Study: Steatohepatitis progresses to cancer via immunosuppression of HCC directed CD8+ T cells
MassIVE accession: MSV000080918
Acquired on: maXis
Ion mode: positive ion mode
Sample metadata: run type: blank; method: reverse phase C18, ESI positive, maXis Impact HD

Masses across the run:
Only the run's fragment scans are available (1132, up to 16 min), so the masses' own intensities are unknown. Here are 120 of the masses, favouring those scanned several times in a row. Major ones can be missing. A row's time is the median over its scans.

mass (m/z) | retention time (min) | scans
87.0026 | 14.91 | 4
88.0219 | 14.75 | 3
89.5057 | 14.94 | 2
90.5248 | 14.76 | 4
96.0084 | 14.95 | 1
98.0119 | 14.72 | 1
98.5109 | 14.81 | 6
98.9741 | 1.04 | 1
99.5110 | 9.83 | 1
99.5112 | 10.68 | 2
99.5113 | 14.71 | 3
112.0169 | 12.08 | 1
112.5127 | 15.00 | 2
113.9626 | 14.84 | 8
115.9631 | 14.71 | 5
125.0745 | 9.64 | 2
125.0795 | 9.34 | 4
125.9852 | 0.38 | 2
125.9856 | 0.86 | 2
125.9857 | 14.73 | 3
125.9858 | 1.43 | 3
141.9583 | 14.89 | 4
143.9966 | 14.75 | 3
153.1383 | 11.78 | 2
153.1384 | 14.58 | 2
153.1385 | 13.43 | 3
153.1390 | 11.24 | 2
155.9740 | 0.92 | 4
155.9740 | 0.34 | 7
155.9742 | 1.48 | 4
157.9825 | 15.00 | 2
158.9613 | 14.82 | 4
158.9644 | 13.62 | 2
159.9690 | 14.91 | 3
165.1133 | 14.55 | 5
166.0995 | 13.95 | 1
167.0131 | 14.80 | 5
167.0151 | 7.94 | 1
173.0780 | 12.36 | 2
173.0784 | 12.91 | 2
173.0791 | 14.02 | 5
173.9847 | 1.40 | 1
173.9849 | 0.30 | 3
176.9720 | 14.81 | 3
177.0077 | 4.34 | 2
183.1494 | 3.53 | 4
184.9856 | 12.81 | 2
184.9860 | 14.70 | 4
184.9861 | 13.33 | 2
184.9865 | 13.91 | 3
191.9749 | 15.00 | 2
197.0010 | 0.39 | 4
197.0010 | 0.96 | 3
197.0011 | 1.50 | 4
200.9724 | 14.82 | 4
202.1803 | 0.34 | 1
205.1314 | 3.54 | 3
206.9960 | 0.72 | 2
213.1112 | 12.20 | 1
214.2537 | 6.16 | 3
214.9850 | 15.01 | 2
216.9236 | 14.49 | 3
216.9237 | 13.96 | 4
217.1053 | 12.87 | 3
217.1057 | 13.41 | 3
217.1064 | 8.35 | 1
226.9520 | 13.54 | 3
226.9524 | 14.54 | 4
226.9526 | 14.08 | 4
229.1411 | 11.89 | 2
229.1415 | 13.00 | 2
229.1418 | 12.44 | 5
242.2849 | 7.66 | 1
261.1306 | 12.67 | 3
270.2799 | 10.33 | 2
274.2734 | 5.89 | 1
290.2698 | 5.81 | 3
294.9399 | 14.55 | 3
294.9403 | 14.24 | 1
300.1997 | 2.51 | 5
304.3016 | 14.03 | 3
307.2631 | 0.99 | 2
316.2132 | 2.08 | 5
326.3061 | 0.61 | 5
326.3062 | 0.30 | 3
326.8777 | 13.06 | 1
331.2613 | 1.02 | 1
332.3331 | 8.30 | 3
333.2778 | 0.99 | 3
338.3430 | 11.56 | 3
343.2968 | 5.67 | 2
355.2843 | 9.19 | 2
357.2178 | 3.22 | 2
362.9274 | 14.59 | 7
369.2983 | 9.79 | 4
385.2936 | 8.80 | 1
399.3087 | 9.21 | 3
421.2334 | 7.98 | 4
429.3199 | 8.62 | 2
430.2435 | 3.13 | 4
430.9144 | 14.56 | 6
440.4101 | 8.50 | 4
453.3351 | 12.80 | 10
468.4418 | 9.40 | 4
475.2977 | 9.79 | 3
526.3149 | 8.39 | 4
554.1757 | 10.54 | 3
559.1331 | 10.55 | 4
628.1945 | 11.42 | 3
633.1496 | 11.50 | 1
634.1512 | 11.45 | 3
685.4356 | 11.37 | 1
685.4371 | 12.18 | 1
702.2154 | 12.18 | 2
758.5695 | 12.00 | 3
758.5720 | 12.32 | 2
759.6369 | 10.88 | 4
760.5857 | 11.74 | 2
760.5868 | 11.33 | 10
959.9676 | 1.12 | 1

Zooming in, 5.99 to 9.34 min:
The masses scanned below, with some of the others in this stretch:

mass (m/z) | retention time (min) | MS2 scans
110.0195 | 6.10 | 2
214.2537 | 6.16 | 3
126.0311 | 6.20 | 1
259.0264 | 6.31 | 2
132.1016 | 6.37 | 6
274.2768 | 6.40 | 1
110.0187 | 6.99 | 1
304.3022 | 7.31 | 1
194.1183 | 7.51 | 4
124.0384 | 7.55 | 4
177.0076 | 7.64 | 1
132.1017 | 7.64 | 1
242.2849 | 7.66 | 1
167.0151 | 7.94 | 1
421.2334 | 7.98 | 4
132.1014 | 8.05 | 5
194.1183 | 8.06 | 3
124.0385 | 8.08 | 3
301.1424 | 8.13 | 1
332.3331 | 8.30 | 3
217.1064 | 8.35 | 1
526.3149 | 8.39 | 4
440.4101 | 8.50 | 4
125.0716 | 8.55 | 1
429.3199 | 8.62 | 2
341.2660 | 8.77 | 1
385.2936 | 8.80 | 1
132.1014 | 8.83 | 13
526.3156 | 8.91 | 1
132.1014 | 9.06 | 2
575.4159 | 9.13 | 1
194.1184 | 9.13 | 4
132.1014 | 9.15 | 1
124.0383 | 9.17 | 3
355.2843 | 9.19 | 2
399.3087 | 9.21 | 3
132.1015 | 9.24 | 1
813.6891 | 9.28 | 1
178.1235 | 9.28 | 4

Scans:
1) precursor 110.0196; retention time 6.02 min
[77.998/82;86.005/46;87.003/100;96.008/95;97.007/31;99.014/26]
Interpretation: Likely inorganic or metal-containing ion. This scan alone may not settle the call. Estimated probability 0.80.

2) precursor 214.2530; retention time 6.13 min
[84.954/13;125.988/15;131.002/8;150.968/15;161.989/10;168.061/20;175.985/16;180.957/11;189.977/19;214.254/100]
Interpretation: Ion formula probably C14H32N+.

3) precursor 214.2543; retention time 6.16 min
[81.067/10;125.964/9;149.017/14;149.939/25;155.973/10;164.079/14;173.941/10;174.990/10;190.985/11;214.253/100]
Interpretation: Ion formula probably C14H32N+. This scan alone may not settle the call. Some main peaks are unassigned, so the spectrum may be mixed.

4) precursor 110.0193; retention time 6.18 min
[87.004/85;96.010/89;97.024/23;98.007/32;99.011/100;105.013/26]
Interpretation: Likely inorganic or metal-containing ion. This scan alone may not settle the call. Estimated probability 0.79.

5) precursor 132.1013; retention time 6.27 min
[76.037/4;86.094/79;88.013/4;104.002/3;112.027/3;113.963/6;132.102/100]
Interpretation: The ion is C6H14NO2+. This scan alone may not settle the call.

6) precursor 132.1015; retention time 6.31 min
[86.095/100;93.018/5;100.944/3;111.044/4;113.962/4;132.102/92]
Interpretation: Ion formula probably C6H14NO2+.

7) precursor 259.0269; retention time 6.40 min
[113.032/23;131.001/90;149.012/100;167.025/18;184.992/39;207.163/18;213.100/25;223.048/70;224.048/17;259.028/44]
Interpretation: Likely metal adduct ion. Estimated probability 0.63.

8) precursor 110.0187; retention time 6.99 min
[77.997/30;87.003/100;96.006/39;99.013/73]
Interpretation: Likely inorganic or metal-containing ion. This scan alone may not settle the call. Estimated probability 0.80.

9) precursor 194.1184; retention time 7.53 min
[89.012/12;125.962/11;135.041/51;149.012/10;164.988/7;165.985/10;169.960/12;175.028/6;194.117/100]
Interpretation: The ion is C11H16NO2+. This scan alone may not settle the call.

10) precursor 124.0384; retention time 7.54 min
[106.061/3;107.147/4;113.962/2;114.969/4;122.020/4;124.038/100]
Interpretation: Ion formula probably C6H6NO2+. This scan alone may not settle the call.

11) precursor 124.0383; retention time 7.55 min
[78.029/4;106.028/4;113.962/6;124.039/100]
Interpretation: C6H6NO2+; most likely C6H5NO2 as [M+H]+. No structure assigned.

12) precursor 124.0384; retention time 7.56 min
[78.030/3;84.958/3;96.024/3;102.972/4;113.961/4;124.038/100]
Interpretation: The ion is C6H6NO2+. This scan alone may not settle the call.

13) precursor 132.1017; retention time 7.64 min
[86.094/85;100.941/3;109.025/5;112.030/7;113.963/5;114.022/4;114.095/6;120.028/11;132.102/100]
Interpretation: The ion is C6H14NO2+.

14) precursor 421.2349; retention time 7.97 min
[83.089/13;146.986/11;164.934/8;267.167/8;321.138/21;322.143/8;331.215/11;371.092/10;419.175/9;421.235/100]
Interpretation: The ion is C18H39NaO7P+. This scan alone may not settle the call.

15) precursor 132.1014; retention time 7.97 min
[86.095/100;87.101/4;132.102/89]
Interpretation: The ion is C6H14NO2+. This scan alone may not settle the call.

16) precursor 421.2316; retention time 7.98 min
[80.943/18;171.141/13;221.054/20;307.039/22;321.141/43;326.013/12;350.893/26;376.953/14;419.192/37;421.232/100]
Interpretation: [M+Na]+ of C18H39O7P; best candidate, uncertain: Tri(butoxyethyl)phosphate, CCCCOCCOP(=O)(OCCOCCCC)OCCOCCCC. Some main peaks are unassigned, so the spectrum may be mixed.

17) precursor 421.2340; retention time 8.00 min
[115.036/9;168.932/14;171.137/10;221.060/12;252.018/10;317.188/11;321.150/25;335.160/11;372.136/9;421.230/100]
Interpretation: Ion formula probably C18H39NaO7P+. This scan alone may not settle the call.

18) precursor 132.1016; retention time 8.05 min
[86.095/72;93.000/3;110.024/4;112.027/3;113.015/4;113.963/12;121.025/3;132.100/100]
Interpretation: [M+H]+ of C6H13NO2; a weak lead is Leucine, CC(C)CC(N)C(=O)O or something close to it. Estimated probability 0.57. Class: Carboxylic acids and derivatives. This scan alone may not settle the call.
Peak assignments: 132.100 C6H14NO2+ precursor; 86.095 C5H12N+ (loss of CH2O2)

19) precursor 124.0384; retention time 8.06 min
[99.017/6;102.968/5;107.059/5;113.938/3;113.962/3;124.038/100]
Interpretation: Ion formula probably C6H6NO2+. This scan alone may not settle the call.

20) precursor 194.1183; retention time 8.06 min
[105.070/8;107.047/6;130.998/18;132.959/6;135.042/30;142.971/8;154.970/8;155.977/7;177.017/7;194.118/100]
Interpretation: Ion formula probably C11H16NO2+.

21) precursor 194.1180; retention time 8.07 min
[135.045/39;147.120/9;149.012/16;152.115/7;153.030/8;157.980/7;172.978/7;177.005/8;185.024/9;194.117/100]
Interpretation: The ion is C11H16NO2+. This scan alone may not settle the call.

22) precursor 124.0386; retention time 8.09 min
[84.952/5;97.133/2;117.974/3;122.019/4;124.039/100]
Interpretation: Ion formula probably C6H6NO2+. This scan alone may not settle the call.

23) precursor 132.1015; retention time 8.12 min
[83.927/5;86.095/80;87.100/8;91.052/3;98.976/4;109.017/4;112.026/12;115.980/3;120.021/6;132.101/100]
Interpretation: C6H14NO2+; most likely C6H13NO2 as [M+H]+. No structure assigned. Estimated probability 0.92. Class: Carboxylic acids and derivatives. This scan alone may not settle the call.
Ranked candidates for C6H13NO2 [M+H]+: Leucine, CC(C)CC(N)C(=O)O 41%; Isoleucine, CCC(C)C(N)C(=O)O 8%; something else 51%
Peak assignments: 132.101 C6H14NO2+ precursor; 86.095 C5H12N+ (loss of CH2O2)

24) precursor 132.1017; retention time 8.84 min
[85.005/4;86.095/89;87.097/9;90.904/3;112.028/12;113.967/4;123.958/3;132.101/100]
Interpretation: C6H14NO2+; most likely C6H13NO2 as [M+H]+. No structure assigned. Estimated probability 0.92. Class: Carboxylic acids and derivatives. This scan alone may not settle the call.
Ranked candidates for C6H13NO2 [M+H]+: Leucine, CC(C)CC(N)C(=O)O 19%; Isoleucine, CCC(C)C(N)C(=O)O 4%; something else 77%
Peak assignments: 132.101 C6H14NO2+ precursor; 86.095 C5H12N+ (loss of CH2O2)

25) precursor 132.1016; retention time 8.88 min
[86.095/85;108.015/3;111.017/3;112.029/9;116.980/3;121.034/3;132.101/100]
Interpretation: [M+H]+ of C6H13NO2; a weak lead is Leucine, CC(C)CC(N)C(=O)O or something close to it. Estimated probability 0.60. Class: Carboxylic acids and derivatives. This scan alone may not settle the call.
Peak assignments: 132.101 C6H14NO2+ precursor; 86.095 C5H12N+ (loss of CH2O2)

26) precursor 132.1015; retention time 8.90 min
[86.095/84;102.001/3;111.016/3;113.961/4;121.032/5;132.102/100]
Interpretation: [M+H]+ of C6H13NO2; a weak lead is Leucine, CC(C)CC(N)C(=O)O or something close to it. Estimated probability 0.63. Class: Carboxylic acids and derivatives.
Peak assignments: 132.102 C6H14NO2+ precursor; 86.095 C5H12N+ (loss of CH2O2)

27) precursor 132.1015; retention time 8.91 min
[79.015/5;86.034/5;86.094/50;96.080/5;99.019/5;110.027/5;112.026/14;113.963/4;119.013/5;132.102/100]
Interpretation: The ion is C6H14NO2+.

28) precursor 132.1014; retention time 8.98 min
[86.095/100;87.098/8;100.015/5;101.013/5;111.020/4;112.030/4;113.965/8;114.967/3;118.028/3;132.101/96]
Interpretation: [M+H]+ of C6H13NO2; a weak lead is Leucine, CC(C)CC(N)C(=O)O or something close to it. Estimated probability 0.52. Class: Carboxylic acids and derivatives. This scan alone may not settle the call.
Peak assignments: 132.101 C6H14NO2+ precursor; 86.095 C5H12N+ (loss of CH2O2)

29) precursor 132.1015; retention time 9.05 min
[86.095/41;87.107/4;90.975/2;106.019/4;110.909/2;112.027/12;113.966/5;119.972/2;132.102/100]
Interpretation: [M+H]+ of C6H13NO2; a weak lead is Leucine, CC(C)CC(N)C(=O)O or something close to it. Estimated probability 0.60. Class: Carboxylic acids and derivatives. This scan alone may not settle the call.
Peak assignments: 132.102 C6H14NO2+ precursor; 86.095 C5H12N+ (loss of CH2O2)

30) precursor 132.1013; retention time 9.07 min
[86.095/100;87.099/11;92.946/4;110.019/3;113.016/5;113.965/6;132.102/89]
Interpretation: [M+H]+ of C6H13NO2; a weak lead is Leucine, CC(C)CC(N)C(=O)O or something close to it. Estimated probability 0.61. Class: Carboxylic acids and derivatives.
Peak assignments: 132.102 C6H14NO2+ precursor; 86.095 C5H12N+ (loss of CH2O2)

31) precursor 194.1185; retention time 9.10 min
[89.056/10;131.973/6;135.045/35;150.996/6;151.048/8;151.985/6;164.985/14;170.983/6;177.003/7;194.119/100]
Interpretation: The ion is C11H16NO2+. This scan alone may not settle the call.

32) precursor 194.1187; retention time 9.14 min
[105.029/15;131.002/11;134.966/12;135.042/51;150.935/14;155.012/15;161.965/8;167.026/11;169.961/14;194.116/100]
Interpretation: The ion is C11H16NO2+. This scan alone may not settle the call.

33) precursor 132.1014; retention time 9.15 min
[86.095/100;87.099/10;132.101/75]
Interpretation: Ion formula probably C6H14NO2+.

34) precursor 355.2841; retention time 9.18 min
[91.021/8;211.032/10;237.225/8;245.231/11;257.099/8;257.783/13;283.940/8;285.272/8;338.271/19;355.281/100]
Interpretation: The ion is C21H39O4+. This scan alone may not settle the call.

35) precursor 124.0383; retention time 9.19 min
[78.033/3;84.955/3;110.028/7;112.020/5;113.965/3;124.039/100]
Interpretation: The ion is C6H6NO2+. This scan alone may not settle the call.

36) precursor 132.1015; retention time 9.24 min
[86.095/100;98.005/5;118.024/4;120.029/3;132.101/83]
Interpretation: Ion formula probably C6H14NO2+.

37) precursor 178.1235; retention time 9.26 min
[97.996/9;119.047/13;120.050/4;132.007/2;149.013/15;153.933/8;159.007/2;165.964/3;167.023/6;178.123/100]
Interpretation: The ion is C11H16NO+. This scan alone may not settle the call.

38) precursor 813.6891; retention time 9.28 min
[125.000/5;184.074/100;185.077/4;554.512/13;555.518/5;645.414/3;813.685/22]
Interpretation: Probably SM 42:2;O2, C47H93N2O6P, as [M+H]+. Estimated probability 0.74.
Peak assignments: 813.685 C47H94N2O6P+ precursor; 184.074 C5H15NO4P+; 125.000 C2H6O4P+

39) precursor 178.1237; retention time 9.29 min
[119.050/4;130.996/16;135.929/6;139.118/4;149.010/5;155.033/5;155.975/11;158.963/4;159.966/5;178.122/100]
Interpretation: Ion formula probably C11H16NO+. This scan alone may not settle the call.

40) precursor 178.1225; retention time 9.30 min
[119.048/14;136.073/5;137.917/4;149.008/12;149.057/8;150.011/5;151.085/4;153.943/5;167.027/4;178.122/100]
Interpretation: The ion is C11H16NO+. This scan alone may not settle the call.

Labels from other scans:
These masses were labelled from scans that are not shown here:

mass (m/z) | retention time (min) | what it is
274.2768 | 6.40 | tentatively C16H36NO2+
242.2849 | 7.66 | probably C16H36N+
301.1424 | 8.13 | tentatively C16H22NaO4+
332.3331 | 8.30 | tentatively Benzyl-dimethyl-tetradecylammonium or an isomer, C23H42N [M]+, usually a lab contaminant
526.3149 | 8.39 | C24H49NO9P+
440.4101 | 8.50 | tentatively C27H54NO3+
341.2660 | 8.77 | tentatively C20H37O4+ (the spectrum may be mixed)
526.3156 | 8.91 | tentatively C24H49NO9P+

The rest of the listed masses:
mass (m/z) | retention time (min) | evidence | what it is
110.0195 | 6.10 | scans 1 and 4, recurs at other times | probably an inorganic or metal-containing ion (perhaps background, or a peak's tail)
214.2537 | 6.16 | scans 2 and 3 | tentatively C14H32N+
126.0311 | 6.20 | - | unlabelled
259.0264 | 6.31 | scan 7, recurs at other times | probably a metal adduct ion (perhaps background, or a peak's tail)
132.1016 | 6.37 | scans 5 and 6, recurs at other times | probably C6H14NO2+ (perhaps background, or a peak's tail)
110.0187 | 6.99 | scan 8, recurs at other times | probably an inorganic or metal-containing ion (perhaps background, or a peak's tail)
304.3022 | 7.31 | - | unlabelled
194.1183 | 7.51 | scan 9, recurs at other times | probably C11H16NO2+ (perhaps background, or a peak's tail)
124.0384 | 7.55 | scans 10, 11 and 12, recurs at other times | probably C6H5NO2 [M+H]+ (perhaps background, or a peak's tail)
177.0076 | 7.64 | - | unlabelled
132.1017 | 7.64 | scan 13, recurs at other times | probably C6H14NO2+ (perhaps background, or a peak's tail)
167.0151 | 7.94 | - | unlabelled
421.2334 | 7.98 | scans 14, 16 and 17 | tentatively Tri(butoxyethyl)phosphate, C18H39O7P [M+Na]+ (the spectrum may be mixed), usually a lab contaminant
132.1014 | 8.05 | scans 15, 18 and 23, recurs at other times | tentatively Leucine or an isomer, C6H13NO2 [M+H]+ (perhaps background, or a peak's tail)
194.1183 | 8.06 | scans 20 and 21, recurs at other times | tentatively C11H16NO2+ (perhaps background, or a peak's tail)
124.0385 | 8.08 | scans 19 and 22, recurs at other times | tentatively C6H6NO2+ (perhaps background, or a peak's tail)
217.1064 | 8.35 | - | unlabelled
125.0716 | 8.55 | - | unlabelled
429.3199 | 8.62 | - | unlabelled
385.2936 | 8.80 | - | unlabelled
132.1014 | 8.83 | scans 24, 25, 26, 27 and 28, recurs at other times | tentatively Leucine or an isomer, C6H13NO2 [M+H]+ (perhaps background, or a peak's tail)
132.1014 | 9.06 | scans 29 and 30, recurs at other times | tentatively Leucine or an isomer, C6H13NO2 [M+H]+ (perhaps background, or a peak's tail)
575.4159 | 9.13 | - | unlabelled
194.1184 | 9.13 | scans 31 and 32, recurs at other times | probably C11H16NO2+ (perhaps background, or a peak's tail)
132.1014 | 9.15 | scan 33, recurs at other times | tentatively C6H14NO2+ (perhaps background, or a peak's tail)
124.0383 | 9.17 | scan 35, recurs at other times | probably C6H6NO2+ (perhaps background, or a peak's tail)
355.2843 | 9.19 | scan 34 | probably C21H39O4+
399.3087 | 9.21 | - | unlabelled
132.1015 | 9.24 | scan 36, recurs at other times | tentatively C6H14NO2+ (perhaps background, or a peak's tail)
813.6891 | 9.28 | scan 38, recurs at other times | likely SM 42:2;O2, C47H93N2O6P [M+H]+ (perhaps background, or a peak's tail)
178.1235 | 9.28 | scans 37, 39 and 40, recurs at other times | probably C11H16NO+ (perhaps background, or a peak's tail)